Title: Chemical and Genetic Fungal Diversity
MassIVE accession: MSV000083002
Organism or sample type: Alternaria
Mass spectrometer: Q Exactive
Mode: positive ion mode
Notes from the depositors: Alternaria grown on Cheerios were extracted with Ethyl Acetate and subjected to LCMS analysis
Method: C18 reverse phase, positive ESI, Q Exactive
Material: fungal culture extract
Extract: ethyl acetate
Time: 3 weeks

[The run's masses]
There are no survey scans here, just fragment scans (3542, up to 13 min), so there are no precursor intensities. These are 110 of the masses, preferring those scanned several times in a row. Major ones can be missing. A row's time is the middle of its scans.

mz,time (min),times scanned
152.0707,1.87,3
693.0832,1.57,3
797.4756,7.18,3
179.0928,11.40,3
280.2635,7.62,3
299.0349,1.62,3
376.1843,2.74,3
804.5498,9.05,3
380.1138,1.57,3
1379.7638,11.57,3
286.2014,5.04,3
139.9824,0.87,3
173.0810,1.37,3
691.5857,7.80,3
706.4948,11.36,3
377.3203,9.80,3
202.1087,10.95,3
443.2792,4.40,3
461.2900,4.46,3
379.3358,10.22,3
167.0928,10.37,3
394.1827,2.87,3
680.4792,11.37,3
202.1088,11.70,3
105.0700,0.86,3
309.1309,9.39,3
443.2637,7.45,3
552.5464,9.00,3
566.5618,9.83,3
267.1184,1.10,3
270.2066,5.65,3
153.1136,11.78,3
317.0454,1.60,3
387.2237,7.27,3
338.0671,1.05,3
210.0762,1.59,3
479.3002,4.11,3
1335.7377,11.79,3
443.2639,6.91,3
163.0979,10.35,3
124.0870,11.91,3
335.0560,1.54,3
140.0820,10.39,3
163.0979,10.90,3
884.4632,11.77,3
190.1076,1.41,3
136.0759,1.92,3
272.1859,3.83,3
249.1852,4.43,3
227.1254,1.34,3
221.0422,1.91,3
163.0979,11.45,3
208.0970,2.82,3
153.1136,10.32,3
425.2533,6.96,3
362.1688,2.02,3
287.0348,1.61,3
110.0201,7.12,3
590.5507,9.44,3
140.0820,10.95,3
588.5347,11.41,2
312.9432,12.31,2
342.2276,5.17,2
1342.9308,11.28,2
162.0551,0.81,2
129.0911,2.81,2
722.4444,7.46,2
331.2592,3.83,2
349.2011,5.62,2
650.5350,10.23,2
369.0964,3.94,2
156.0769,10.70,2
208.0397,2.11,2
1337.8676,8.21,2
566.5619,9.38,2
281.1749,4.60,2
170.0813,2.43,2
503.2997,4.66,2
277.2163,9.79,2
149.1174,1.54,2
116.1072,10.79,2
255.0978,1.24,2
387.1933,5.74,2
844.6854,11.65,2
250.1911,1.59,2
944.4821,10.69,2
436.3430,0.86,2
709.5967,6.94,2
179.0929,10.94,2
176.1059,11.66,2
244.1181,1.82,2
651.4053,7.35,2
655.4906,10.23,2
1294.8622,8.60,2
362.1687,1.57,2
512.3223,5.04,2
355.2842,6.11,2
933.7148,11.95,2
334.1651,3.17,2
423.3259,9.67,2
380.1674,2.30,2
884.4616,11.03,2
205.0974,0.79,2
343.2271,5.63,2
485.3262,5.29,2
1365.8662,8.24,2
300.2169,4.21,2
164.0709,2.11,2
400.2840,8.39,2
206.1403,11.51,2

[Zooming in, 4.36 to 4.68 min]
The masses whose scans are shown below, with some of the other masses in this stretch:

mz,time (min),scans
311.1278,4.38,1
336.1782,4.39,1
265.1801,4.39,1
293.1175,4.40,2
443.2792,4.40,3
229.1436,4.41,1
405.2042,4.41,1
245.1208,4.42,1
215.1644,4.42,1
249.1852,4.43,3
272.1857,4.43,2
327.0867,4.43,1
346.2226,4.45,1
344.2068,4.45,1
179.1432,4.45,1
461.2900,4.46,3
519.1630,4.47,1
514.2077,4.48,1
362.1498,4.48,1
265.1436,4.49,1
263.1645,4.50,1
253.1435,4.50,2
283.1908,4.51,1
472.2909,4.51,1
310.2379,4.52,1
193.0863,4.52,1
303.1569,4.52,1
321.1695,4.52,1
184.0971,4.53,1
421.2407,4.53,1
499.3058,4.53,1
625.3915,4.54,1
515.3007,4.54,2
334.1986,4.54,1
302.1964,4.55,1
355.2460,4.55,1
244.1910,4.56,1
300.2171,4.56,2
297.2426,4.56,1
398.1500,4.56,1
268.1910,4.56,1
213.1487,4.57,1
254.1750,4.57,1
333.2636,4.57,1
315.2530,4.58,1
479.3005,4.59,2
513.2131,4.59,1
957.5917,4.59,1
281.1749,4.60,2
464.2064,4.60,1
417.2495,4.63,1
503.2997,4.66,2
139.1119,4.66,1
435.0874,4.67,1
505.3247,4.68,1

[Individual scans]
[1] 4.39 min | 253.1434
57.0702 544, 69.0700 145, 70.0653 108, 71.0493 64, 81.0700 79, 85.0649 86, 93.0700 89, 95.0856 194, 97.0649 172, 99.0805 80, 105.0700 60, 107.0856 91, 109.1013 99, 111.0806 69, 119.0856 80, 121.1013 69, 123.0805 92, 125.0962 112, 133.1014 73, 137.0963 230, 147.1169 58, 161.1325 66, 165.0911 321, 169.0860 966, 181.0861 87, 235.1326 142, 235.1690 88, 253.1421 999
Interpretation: Formula C14H20O4 ([M+H]+), rings plus double bonds: 5. No structure assigned.
Peaks:
253.1421 = C14H21O4+ precursor
235.1326 = C14H19O3+ loss of H2O
181.0861 = C10H13O3+ loss of C4H8O
169.0860 = C9H13O3+ loss of C5H8O
165.0911 = C10H13O2+ loss of C4H8O2
161.1325 = C12H17+ loss of C2H4O4
147.1169 = C11H15+
137.0963 = C9H13O+
133.1014 = C10H13+
125.0962 = C8H13O+
123.0805 = C8H11O+
119.0856 = C9H11+
111.0806 = C7H11O+
109.1013 = C8H13+
107.0856 = C8H11+
105.0700 = C8H9+
99.0805 = C6H11O+
97.0649 = C6H9O+
95.0856 = C7H11+
93.0700 = C7H9+
85.0649 = C5H9O+
81.0700 = C6H9+
71.0493 = C4H7O+
69.0700 = C5H9+
57.0702 = C4H9+

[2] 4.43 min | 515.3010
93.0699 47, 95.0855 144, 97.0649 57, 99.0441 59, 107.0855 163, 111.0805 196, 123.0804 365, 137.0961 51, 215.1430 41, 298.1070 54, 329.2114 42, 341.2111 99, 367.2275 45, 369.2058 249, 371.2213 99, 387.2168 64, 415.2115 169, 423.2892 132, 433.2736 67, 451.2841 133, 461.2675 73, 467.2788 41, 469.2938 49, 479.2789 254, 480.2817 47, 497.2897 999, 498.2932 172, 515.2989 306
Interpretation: Composition C30H43O7+; not identified further. Confidence 1.00.
Peaks:
515.2989 = C30H43O7+ precursor
497.2897 = C30H41O6+ loss of H2O
479.2789 = C30H39O5+ loss of 2 H2O
469.2938 = C29H41O5+ loss of CH2O2
467.2788 = C29H39O5+ loss of CH4O2
461.2675 = C30H37O4+ loss of 3 H2O
451.2841 = C29H39O4+ loss of CH2O2 + H2O
433.2736 = C29H37O3+
423.2892 = C28H39O3+ loss of C2H4O4
415.2115 = C24H31O6+
387.2168 = C23H31O5+
371.2213 = C23H31O4+
369.2058 = C23H29O4+
367.2275 = C24H31O3+
341.2111 = C22H29O3+
329.2114 = C21H29O3+
215.1430 = C15H19O+
137.0961 = C9H13O+
123.0804 = C8H11O+
111.0805 = C7H11O+
107.0855 = C8H11+
99.0441 = C5H7O2+
97.0649 = C6H9O+
95.0855 = C7H11+
93.0699 = C7H9+

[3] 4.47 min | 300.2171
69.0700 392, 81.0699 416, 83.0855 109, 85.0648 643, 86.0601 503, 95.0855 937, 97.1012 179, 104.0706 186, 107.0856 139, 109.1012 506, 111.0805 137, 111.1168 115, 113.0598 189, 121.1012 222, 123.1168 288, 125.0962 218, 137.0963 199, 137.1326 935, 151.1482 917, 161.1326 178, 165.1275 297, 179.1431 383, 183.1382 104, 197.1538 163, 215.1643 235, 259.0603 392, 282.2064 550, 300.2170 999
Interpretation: Composition C16H30NO4+; not identified further. Confidence 0.99.
Peaks:
300.2170 = C16H30NO4+ precursor
282.2064 = C16H28NO3+ loss of H2O
215.1643 = C12H23O3+ loss of C4H7NO
197.1538 = C12H21O2+
183.1382 = C11H19O2+
179.1431 = C12H19O+
165.1275 = C11H17O+
161.1326 = C12H17+
151.1482 = C11H19+
137.1326 = C10H17+
137.0963 = C9H13O+
125.0962 = C8H13O+
113.0598 = C6H9O2+
111.1168 = C8H15+
111.0805 = C7H11O+
109.1012 = C8H13+
107.0856 = C8H11+
104.0706 = C4H10NO2+
97.1012 = C7H13+
95.0855 = C7H11+
86.0601 = C4H8NO+
85.0648 = C5H9O+
83.0855 = C6H11+
81.0699 = C6H9+
69.0700 = C5H9+

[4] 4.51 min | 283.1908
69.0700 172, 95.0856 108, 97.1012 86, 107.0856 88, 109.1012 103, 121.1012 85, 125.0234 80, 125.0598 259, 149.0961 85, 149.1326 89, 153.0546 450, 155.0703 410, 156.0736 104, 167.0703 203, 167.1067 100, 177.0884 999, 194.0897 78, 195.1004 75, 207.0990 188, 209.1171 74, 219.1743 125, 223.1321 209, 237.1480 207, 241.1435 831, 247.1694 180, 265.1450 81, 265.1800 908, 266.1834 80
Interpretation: C16H27O4+; most likely C16H26O4 as [M+H]+. No structure assigned. Confidence 0.97.
Peaks:
265.1800 = C16H25O3+ loss of H2O
247.1694 = C16H23O2+ loss of 2 H2O
241.1435 = C13H21O4+ loss of C3H6
237.1480 = C14H21O3+ loss of C2H6O
223.1321 = C13H19O3+ loss of C3H8O
219.1743 = C15H23O+ loss of CH2O2 + H2O
209.1171 = C12H17O3+ loss of C4H10O
167.1067 = C10H15O2+
167.0703 = C9H11O3+
155.0703 = C8H11O3+
153.0546 = C8H9O3+
149.1326 = C11H17+
149.0961 = C10H13O+
125.0598 = C7H9O2+
125.0234 = C6H5O3+
109.1012 = C8H13+
107.0856 = C8H11+
97.1012 = C7H13+
95.0856 = C7H11+
69.0700 = C5H9+

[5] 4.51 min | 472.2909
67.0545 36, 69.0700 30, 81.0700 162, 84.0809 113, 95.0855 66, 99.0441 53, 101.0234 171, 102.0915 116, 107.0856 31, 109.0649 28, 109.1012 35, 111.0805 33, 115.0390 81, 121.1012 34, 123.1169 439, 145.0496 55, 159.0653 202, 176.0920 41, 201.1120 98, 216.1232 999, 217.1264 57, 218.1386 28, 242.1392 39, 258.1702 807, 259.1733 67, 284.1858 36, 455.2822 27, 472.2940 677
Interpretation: Formula candidates: C24H42NO8+ 0.85. Under C24H42NO8+: fragment formulas: 258.1702 C13H24NO4+, 216.1232 C10H18NO4+, 201.1120 C10H17O4+, 176.0920 C7H14NO4+, 159.0653 C7H11O4+, 145.0496 C6H9O4+, 115.0390 C5H7O3+, 101.0234 C4H5O3+, 99.0441 C5H7O2+, 95.0855 C7H11+, 81.0700 C6H9+.

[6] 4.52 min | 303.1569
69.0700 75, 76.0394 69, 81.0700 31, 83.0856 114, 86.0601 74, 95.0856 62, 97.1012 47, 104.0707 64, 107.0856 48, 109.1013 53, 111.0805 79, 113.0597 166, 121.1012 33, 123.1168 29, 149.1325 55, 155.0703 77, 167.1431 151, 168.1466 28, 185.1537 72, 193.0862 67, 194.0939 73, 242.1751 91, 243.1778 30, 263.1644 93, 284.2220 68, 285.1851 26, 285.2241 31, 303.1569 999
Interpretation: C16H24NaO4+; most likely C16H24O4 as [M+Na]+. No structure assigned. Another ion of the same compound would help confirm this. Confidence 0.70.
Peaks:
303.1569 = C16H24NaO4+ precursor
263.1644 = C16H23O3+ loss of HNaO
194.0939 = C11H14O3+•
193.0862 = C11H13O3+
185.1537 = C11H21O2+
167.1431 = C11H19O+
155.0703 = C8H11O3+
149.1325 = C11H17+
113.0597 = C6H9O2+
111.0805 = C7H11O+
109.1013 = C8H13+
107.0856 = C8H11+
97.1012 = C7H13+
95.0856 = C7H11+
83.0856 = C6H11+
81.0700 = C6H9+
69.0700 = C5H9+

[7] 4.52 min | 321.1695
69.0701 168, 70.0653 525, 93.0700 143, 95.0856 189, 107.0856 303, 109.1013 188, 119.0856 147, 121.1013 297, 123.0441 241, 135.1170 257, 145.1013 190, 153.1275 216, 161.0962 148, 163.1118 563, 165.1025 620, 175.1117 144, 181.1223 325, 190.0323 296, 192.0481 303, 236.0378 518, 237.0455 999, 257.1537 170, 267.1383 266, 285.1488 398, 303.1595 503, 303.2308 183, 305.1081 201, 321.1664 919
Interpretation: Mass differences fit H2O to 303.1595, 2 H2O to 285.1488, 3 H2O to 267.1383, CH2O2 + H2O to 257.1537. Small ions: 165.1025 C9H13N2O+, 163.1118 C11H15O+, 153.1275 C10H17O+, 145.1013 C11H13+, 135.1170 C10H15+, 123.0441 C7H7O2+, 119.0856 C9H11+, 109.1013 C8H13+, 107.0856 C8H11+, 95.0856 C7H11+, 93.0700 C7H9+, 70.0653 C4H8N+, 69.0701 C5H9+.

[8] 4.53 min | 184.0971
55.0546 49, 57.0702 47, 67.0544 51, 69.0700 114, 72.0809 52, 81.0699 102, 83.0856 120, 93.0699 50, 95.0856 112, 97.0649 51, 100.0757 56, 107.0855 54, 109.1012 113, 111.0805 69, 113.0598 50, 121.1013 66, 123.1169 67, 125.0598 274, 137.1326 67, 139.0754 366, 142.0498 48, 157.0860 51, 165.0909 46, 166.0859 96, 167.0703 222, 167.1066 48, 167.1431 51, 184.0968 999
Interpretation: C9H14NO3+; most likely C9H13NO3 as [M+H]+. No structure assigned. Confidence 0.88.
Peaks:
184.0968 = C9H14NO3+ precursor
167.0703 = C9H11O3+ loss of NH3
166.0859 = C9H12NO2+ loss of H2O
157.0860 = C8H13O3+ loss of HCN
142.0498 = C6H8NO3+ loss of C3H6
139.0754 = C8H11O2+ loss of CH3NO
125.0598 = C7H9O2+ loss of C2H5NO
113.0598 = C6H9O2+ loss of C3H5NO
111.0805 = C7H11O+ loss of C2H3NO2
109.1012 = C8H13+ loss of CHNO3
107.0855 = C8H11+ loss of CH3NO3
100.0757 = C5H10NO+ loss of C4H4O2
97.0649 = C6H9O+ loss of C3H5NO2
95.0856 = C7H11+ loss of C2H3NO3
93.0699 = C7H9+ loss of C2H5NO3
83.0856 = C6H11+
81.0699 = C6H9+
72.0809 = C4H10N+
69.0700 = C5H9+
67.0544 = C5H7+
57.0702 = C4H9+
55.0546 = C4H7+
Ranked candidates for C9H13NO3 [M+H]+:
3-Aipta, CC(=O)C1=C(O)C(C(C)C)NC1=O 0.19
other 0.81

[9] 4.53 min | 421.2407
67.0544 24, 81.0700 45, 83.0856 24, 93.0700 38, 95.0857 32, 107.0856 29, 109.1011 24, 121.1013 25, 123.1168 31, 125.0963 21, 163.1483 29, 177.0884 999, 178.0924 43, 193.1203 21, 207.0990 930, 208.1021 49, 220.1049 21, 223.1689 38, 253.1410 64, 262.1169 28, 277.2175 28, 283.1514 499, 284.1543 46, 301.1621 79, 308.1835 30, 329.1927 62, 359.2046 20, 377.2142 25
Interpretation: Likely COCOCN(COC)c1nc(N(COC)COC)nc(N(COC)COC)n1 (C16H32N6O7, [M+H]+). Confidence 0.75.
Peaks:
329.1927 = C13H25N6O4+ loss of C3H8O3
301.1621 = C11H21N6O4+
207.0990 = C8H11N6O+
177.0884 = C7H9N6+
81.0700 = C6H9+
Ranked candidates for C16H32N6O7 [M+H]+:
COCOCN(COC)c1nc(N(COC)COC)nc(N(COC)COC)n1 0.75
other 0.25

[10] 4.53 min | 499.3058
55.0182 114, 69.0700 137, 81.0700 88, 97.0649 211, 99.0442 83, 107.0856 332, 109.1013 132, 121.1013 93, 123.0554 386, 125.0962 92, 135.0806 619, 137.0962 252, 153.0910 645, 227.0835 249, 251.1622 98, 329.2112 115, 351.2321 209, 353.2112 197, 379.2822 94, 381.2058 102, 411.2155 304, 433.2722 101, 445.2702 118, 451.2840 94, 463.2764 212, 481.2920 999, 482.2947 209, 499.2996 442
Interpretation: Tentative composition C30H43O6+. Confidence 0.83.
Peaks:
451.2840 = C29H39O4+ loss of CH4O2
411.2155 = C25H31O5+ loss of C5H12O
381.2058 = C24H29O4+
353.2112 = C23H29O3+
351.2321 = C24H31O2+
329.2112 = C21H29O3+
153.0910 = C9H13O2+
137.0962 = C9H13O+
135.0806 = C9H11O+
125.0962 = C8H13O+
109.1013 = C8H13+
107.0856 = C8H11+
99.0442 = C5H7O2+
97.0649 = C6H9O+
81.0700 = C6H9+
69.0700 = C5H9+
55.0182 = C3H3O+
Ranked candidates for C30H42O6 [M+H]+:
Cucurbitacin S, CC1C(=O)CC(C(C)(C)O)OC2CC3(C)C4CC=C5C(C=C(O)C(=O)C5(C)C)C4(C)C(=O)CC3(C)C21 0.21
other 0.79

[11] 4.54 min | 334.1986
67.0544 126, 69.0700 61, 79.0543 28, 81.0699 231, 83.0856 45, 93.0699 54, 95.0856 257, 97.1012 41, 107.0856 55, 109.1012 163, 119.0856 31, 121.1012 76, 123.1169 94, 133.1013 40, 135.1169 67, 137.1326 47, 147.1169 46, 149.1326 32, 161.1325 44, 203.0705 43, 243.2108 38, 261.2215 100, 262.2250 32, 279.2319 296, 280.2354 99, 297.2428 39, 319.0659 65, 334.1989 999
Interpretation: Tentative composition C17H29NNaO4+. Another ion of the same compound would help confirm this. Confidence 0.78.
Peaks:
334.1989 = C17H29NNaO4+ precursor
161.1325 = C12H17+
149.1326 = C11H17+
147.1169 = C11H15+
137.1326 = C10H17+
135.1169 = C10H15+
133.1013 = C10H13+
119.0856 = C9H11+
109.1012 = C8H13+
107.0856 = C8H11+
97.1012 = C7H13+
95.0856 = C7H11+
93.0699 = C7H9+
83.0856 = C6H11+
81.0699 = C6H9+
79.0543 = C6H7+
69.0700 = C5H9+
67.0544 = C5H7+

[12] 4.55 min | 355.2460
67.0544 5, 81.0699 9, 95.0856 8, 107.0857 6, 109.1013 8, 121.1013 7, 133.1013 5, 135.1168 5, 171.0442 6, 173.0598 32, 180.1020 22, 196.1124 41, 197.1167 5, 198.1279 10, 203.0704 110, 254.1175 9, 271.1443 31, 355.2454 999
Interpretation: Tentative composition C18H36NaO5+. Another ion of the same compound would help confirm this.

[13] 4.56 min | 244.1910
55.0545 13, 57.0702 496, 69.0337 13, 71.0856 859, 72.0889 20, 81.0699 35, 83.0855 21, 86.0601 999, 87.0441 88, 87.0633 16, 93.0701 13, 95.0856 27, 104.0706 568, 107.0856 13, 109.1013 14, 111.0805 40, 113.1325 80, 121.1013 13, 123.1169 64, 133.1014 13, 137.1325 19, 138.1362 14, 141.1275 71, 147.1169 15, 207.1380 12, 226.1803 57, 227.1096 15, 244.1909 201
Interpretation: C13H26NO3+; most likely C13H25NO3 as [M+H]+. No structure assigned. Confidence 0.95. Class: Carboxylic acids and derivatives.
Peaks:
244.1909 = C13H26NO3+ precursor
226.1803 = C13H24NO2+ loss of H2O
141.1275 = C9H17O+
113.1325 = C8H17+
111.0805 = C7H11O+
104.0706 = C4H10NO2+
87.0441 = C4H7O2+
86.0601 = C4H8NO+
71.0856 = C5H11+
57.0702 = C4H9+
Ranked candidates for C13H25NO3 [M+H]+:
C9:0 GABA, CCCCCCCCC(=O)NCCCC(=O)O (in silico) 0.13
other 0.87

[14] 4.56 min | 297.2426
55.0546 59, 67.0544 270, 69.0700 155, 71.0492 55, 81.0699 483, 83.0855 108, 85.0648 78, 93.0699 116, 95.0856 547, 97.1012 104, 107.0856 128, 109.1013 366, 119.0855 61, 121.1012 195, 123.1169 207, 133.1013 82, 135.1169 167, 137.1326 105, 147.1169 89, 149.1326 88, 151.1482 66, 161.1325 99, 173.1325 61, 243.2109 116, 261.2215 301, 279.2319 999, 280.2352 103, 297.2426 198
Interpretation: Composition C18H33O3+; not identified further. Confidence 1.00.
Peaks:
297.2426 = C18H33O3+ precursor
279.2319 = C18H31O2+ loss of H2O
261.2215 = C18H29O+ loss of 2 H2O
243.2109 = C18H27+ loss of 3 H2O
161.1325 = C12H17+
151.1482 = C11H19+
149.1326 = C11H17+
147.1169 = C11H15+
137.1326 = C10H17+
135.1169 = C10H15+
133.1013 = C10H13+
119.0855 = C9H11+
109.1013 = C8H13+
107.0856 = C8H11+
97.1012 = C7H13+
95.0856 = C7H11+
93.0699 = C7H9+
85.0648 = C5H9O+
83.0855 = C6H11+
81.0699 = C6H9+
71.0492 = C4H7O+
69.0700 = C5H9+
67.0544 = C5H7+
55.0546 = C4H7+

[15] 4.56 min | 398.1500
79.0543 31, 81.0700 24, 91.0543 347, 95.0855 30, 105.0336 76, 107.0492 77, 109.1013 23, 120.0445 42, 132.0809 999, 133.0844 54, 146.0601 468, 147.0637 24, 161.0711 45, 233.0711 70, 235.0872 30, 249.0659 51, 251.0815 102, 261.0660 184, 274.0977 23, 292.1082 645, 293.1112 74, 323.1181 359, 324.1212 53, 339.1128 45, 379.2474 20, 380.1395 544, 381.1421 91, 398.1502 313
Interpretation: Likely benzomalvin E, CN1C(=O)c2ccccc2-n2c(nc3ccccc3c2=O)C1C(O)c1ccccc1 (C24H19N3O3, [M+H]+). Confidence 0.72.
Peaks:
398.1502 = C24H20N3O3+ precursor
380.1395 = C24H18N3O2+ loss of H2O
339.1128 = C22H15N2O2+ loss of C2H5NO
323.1181 = C22H15N2O+ loss of C2H5NO2
292.1082 = C17H14N3O2+ (*C1c2nc3ccccc3c(=O)n2-c2ccccc2C(=O)N1C)
261.0660 = C16H9N2O2+
251.0815 = C15H11N2O2+
249.0659 = C15H9N2O2+
233.0711 = C15H9N2O+
161.0711 = C9H9N2O+
146.0601 = C9H8NO+
132.0809 = C9H10N+
120.0445 = C7H6NO+
107.0492 = C7H7O+ (*C(O)c1ccccc1)
105.0336 = C7H5O+ benzoyl
91.0543 = C7H7+ benzyl/tropylium
Ranked candidates for C24H19N3O3 [M+H]+:
benzomalvin E, CN1C(=O)c2ccccc2-n2c(nc3ccccc3c2=O)C1C(O)c1ccccc1 0.72
other 0.28

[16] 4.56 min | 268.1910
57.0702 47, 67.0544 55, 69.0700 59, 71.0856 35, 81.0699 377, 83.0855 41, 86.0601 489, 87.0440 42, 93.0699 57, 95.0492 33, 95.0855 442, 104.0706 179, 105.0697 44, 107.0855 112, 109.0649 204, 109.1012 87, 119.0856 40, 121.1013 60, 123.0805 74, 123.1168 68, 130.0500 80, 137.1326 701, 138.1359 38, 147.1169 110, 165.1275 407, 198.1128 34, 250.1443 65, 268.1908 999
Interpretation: Composition C15H26NO3+; not identified further. Confidence 1.00.
Peaks:
268.1908 = C15H26NO3+ precursor
198.1128 = C10H16NO3+ loss of C5H10
165.1275 = C11H17O+
147.1169 = C11H15+
137.1326 = C10H17+
130.0500 = C5H8NO3+
123.0805 = C8H11O+
119.0856 = C9H11+
109.1012 = C8H13+
109.0649 = C7H9O+
107.0855 = C8H11+
105.0697 = C8H9+
104.0706 = C4H10NO2+
95.0855 = C7H11+
95.0492 = C6H7O+
93.0699 = C7H9+
87.0440 = C4H7O2+
86.0601 = C4H8NO+
83.0855 = C6H11+
81.0699 = C6H9+
71.0856 = C5H11+
69.0700 = C5H9+
67.0544 = C5H7+
57.0702 = C4H9+

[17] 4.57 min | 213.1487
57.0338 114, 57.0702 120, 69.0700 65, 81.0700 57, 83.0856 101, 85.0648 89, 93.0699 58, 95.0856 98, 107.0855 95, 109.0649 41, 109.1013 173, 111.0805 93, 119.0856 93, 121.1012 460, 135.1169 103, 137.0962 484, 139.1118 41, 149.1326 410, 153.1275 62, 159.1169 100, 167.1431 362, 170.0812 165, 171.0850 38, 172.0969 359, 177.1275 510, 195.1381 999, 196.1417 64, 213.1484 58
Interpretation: C12H21O3+; most likely C12H20O3 as [M+H]+. No structure assigned. Confidence 0.91.
Peaks:
213.1484 = C12H21O3+ precursor
195.1381 = C12H19O2+ loss of H2O
177.1275 = C12H17O+ loss of 2 H2O
167.1431 = C11H19O+ loss of CH2O2
159.1169 = C12H15+ loss of 3 H2O
153.1275 = C10H17O+ loss of C2H4O2
149.1326 = C11H17+ loss of CH2O2 + H2O
139.1118 = C9H15O+ loss of C3H6O2
137.0962 = C9H13O+ loss of C3H8O2
135.1169 = C10H15+ loss of C2H6O3
119.0856 = C9H11+
111.0805 = C7H11O+
109.1013 = C8H13+
109.0649 = C7H9O+
107.0855 = C8H11+
95.0856 = C7H11+
93.0699 = C7H9+
85.0648 = C5H9O+
83.0856 = C6H11+
81.0700 = C6H9+
69.0700 = C5H9+
57.0702 = C4H9+
57.0338 = C3H5O+

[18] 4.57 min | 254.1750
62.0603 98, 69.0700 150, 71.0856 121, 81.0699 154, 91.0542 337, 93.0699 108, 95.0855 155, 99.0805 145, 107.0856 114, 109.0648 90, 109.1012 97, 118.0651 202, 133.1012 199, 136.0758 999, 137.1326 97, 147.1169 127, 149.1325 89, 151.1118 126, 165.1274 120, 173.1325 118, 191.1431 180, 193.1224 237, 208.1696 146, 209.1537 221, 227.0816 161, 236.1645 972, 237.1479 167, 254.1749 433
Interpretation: Composition C14H24NO3+; not identified further. Confidence 0.97.
Peaks:
254.1749 = C14H24NO3+ precursor
237.1479 = C14H21O3+ loss of NH3
236.1645 = C14H22NO2+ loss of H2O
209.1537 = C13H21O2+ loss of CH3NO
208.1696 = C13H22NO+ loss of CH2O2
193.1224 = C12H17O2+ loss of C2H7NO
191.1431 = C13H19O+ loss of CH5NO2
173.1325 = C13H17+
165.1274 = C11H17O+ loss of C3H7NO2
151.1118 = C10H15O+
149.1325 = C11H17+
147.1169 = C11H15+
137.1326 = C10H17+
136.0758 = C8H10NO+
133.1012 = C10H13+
118.0651 = C8H8N+
109.1012 = C8H13+
109.0648 = C7H9O+
107.0856 = C8H11+
99.0805 = C6H11O+
95.0855 = C7H11+
93.0699 = C7H9+
91.0542 = C7H7+
81.0699 = C6H9+
71.0856 = C5H11+
69.0700 = C5H9+
62.0603 = C2H8NO+

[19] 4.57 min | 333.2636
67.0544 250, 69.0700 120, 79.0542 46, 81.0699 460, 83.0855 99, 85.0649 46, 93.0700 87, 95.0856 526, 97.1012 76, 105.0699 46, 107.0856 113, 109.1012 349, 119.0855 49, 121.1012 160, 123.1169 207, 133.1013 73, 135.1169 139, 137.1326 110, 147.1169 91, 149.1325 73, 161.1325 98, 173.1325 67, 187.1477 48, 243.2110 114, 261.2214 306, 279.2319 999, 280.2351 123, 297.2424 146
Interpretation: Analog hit: 13,14-dihydro Prostaglandin F1-alpha | CCCCCC(O)CCC1C(O)CC(O)C1CCCCCCC(=O)O | [M+H]+ | delta -26.0157 | -C2H2. Formula C18H36O5, [M+H]+. Suggests C2H2 fewer. The link is tentative.
Peaks:
297.2424 = C18H33O3+ loss of 2 H2O
279.2319 = C18H31O2+ loss of 3 H2O
261.2214 = C18H29O+
243.2110 = C18H27+
173.1325 = C13H17+
161.1325 = C12H17+
149.1325 = C11H17+
147.1169 = C11H15+
137.1326 = C10H17+
135.1169 = C10H15+
133.1013 = C10H13+
119.0855 = C9H11+
109.1012 = C8H13+
107.0856 = C8H11+
105.0699 = C8H9+
97.1012 = C7H13+
95.0856 = C7H11+
93.0700 = C7H9+
83.0855 = C6H11+
81.0699 = C6H9+
79.0542 = C6H7+
69.0700 = C5H9+
67.0544 = C5H7+

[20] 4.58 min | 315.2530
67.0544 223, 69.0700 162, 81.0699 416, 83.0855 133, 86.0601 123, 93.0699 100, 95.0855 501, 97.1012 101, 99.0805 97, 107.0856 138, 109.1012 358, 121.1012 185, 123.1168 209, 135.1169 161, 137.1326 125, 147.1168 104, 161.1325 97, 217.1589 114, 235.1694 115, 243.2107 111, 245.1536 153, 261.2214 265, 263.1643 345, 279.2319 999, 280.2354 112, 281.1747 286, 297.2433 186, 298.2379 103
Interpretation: C18H35O4+; most likely C18H34O4 as [M+H]+. No structure assigned. Confidence 0.74.
Peaks:
297.2433 = C18H33O3+ loss of H2O
279.2319 = C18H31O2+ loss of 2 H2O
261.2214 = C18H29O+ loss of 3 H2O
243.2107 = C18H27+
235.1694 = C15H23O2+
217.1589 = C15H21O+
161.1325 = C12H17+
147.1168 = C11H15+
137.1326 = C10H17+
135.1169 = C10H15+
109.1012 = C8H13+
107.0856 = C8H11+
99.0805 = C6H11O+
97.1012 = C7H13+
95.0855 = C7H11+
93.0699 = C7H9+
83.0855 = C6H11+
81.0699 = C6H9+
69.0700 = C5H9+
67.0544 = C5H7+

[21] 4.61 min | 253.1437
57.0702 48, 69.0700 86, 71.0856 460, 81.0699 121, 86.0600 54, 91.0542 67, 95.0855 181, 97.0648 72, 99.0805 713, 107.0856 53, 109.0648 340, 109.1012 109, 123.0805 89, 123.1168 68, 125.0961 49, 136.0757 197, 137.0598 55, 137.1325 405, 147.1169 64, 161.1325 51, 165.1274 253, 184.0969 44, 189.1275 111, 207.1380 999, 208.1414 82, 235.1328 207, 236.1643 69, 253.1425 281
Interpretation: Composition C14H21O4+; not identified further. Confidence 0.99.
Peaks:
253.1425 = C14H21O4+ precursor
235.1328 = C14H19O3+ loss of H2O
207.1380 = C13H19O2+ loss of CH2O2
189.1275 = C13H17O+ loss of CH2O2 + H2O
165.1274 = C11H17O+ loss of C3H4O3
161.1325 = C12H17+ loss of C2H4O4
147.1169 = C11H15+
137.1325 = C10H17+
137.0598 = C8H9O2+
125.0961 = C8H13O+
123.0805 = C8H11O+
109.1012 = C8H13+
109.0648 = C7H9O+
107.0856 = C8H11+
99.0805 = C6H11O+
97.0648 = C6H9O+
95.0855 = C7H11+
91.0542 = C7H7+
81.0699 = C6H9+
71.0856 = C5H11+
69.0700 = C5H9+
57.0702 = C4H9+

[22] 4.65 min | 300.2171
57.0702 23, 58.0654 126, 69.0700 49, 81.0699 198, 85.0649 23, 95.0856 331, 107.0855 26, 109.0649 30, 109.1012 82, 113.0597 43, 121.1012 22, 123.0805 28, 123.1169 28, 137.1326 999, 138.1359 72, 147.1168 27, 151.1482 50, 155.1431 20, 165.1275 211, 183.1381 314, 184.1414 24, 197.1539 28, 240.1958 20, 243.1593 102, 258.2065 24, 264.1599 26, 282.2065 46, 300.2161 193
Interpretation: Composition C16H30NO4+; not identified further. Confidence 0.99.
Peaks:
300.2161 = C16H30NO4+ precursor
282.2065 = C16H28NO3+ loss of H2O
243.1593 = C13H23O4+ loss of C3H7N
183.1381 = C11H19O2+
165.1275 = C11H17O+
151.1482 = C11H19+
137.1326 = C10H17+
113.0597 = C6H9O2+
109.1012 = C8H13+
95.0856 = C7H11+
81.0699 = C6H9+
69.0700 = C5H9+

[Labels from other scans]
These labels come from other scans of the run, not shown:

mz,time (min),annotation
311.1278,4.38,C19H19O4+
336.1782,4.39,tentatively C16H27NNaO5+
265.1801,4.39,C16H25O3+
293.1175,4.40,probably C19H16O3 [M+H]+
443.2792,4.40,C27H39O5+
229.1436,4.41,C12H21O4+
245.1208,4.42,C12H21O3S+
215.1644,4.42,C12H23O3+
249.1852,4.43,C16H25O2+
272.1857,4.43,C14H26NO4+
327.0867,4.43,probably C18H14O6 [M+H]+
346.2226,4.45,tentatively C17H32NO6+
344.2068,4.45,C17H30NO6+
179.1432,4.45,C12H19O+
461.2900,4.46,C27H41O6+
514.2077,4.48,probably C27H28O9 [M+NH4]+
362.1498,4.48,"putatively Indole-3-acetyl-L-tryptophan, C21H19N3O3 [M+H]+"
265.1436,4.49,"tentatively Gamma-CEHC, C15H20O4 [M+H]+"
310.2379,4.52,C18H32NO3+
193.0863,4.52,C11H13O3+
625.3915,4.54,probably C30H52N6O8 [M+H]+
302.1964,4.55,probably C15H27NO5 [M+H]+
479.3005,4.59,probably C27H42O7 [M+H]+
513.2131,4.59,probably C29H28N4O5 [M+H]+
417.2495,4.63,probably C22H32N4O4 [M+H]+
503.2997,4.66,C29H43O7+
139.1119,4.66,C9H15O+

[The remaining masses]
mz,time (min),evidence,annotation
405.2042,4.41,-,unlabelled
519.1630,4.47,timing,probably [M+Na]+ of the molecule that gives 514.2077 (C27H28O9)
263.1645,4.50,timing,probably [M+H-H2O]+ of the molecule that gives 303.1569 (C16H24O4)
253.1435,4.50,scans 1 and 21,probably C14H20O4 [M+H]+
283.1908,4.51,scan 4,probably C16H26O4 [M+H]+
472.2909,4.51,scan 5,unlabelled
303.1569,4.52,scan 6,probably C16H24O4 [M+Na]+
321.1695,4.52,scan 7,unlabelled
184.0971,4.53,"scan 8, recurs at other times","probably C9H13NO3 [M+H]+ (perhaps background, or a peak's tail)"
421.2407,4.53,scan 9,"likely COCOCN(COC)c1nc(N(COC)COC)nc(N(COC)COC)n1, C16H32N6O7 [M+H]+, usually a lab contaminant"
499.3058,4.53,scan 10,tentatively C30H43O6+
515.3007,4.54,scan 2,C30H43O7+
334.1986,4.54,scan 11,tentatively C17H29NNaO4+
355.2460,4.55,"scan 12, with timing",probably [M+Na]+ of the molecule that gives 333.2636 (C18H36O5)
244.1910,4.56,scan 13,probably C13H25NO3 [M+H]+
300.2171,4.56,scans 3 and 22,C16H30NO4+
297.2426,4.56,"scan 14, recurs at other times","C18H33O3+ (perhaps background, or a peak's tail)"
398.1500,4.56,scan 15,"likely benzomalvin E, C24H19N3O3 [M+H]+"
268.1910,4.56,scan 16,C15H26NO3+
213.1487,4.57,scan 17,probably C12H20O3 [M+H]+
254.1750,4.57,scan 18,C14H24NO3+
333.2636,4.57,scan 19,probably C18H36O5 [M+H]+
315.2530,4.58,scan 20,probably C18H34O4 [M+H]+
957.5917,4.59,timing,probably [2M+H]+ of the molecule that gives 479.3005 (C27H42O7)
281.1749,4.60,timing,probably [M+H]+ of the molecule that gives 303.1569 (C16H24O4)
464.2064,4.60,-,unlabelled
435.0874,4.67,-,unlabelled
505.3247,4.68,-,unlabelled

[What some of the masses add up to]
- At 4.48 min, 2 masses probably come from one molecule, C27H28O9: 514.2077 [M+NH4]+ and 519.1630 [M+Na]+.
- At 4.52 min, 3 masses probably come from one molecule, C16H24O4: 303.1569 [M+Na]+, 281.1749 [M+H]+ and 263.1645 [M+H-H2O]+.
- At 4.57 min, 2 masses probably come from one molecule, C18H36O5: 333.2636 [M+H]+ and 355.2460 [M+Na]+.
- At 4.59 min, 2 masses probably come from one molecule, C27H42O7: 479.3005 [M+H]+ and 957.5917 [2M+H]+.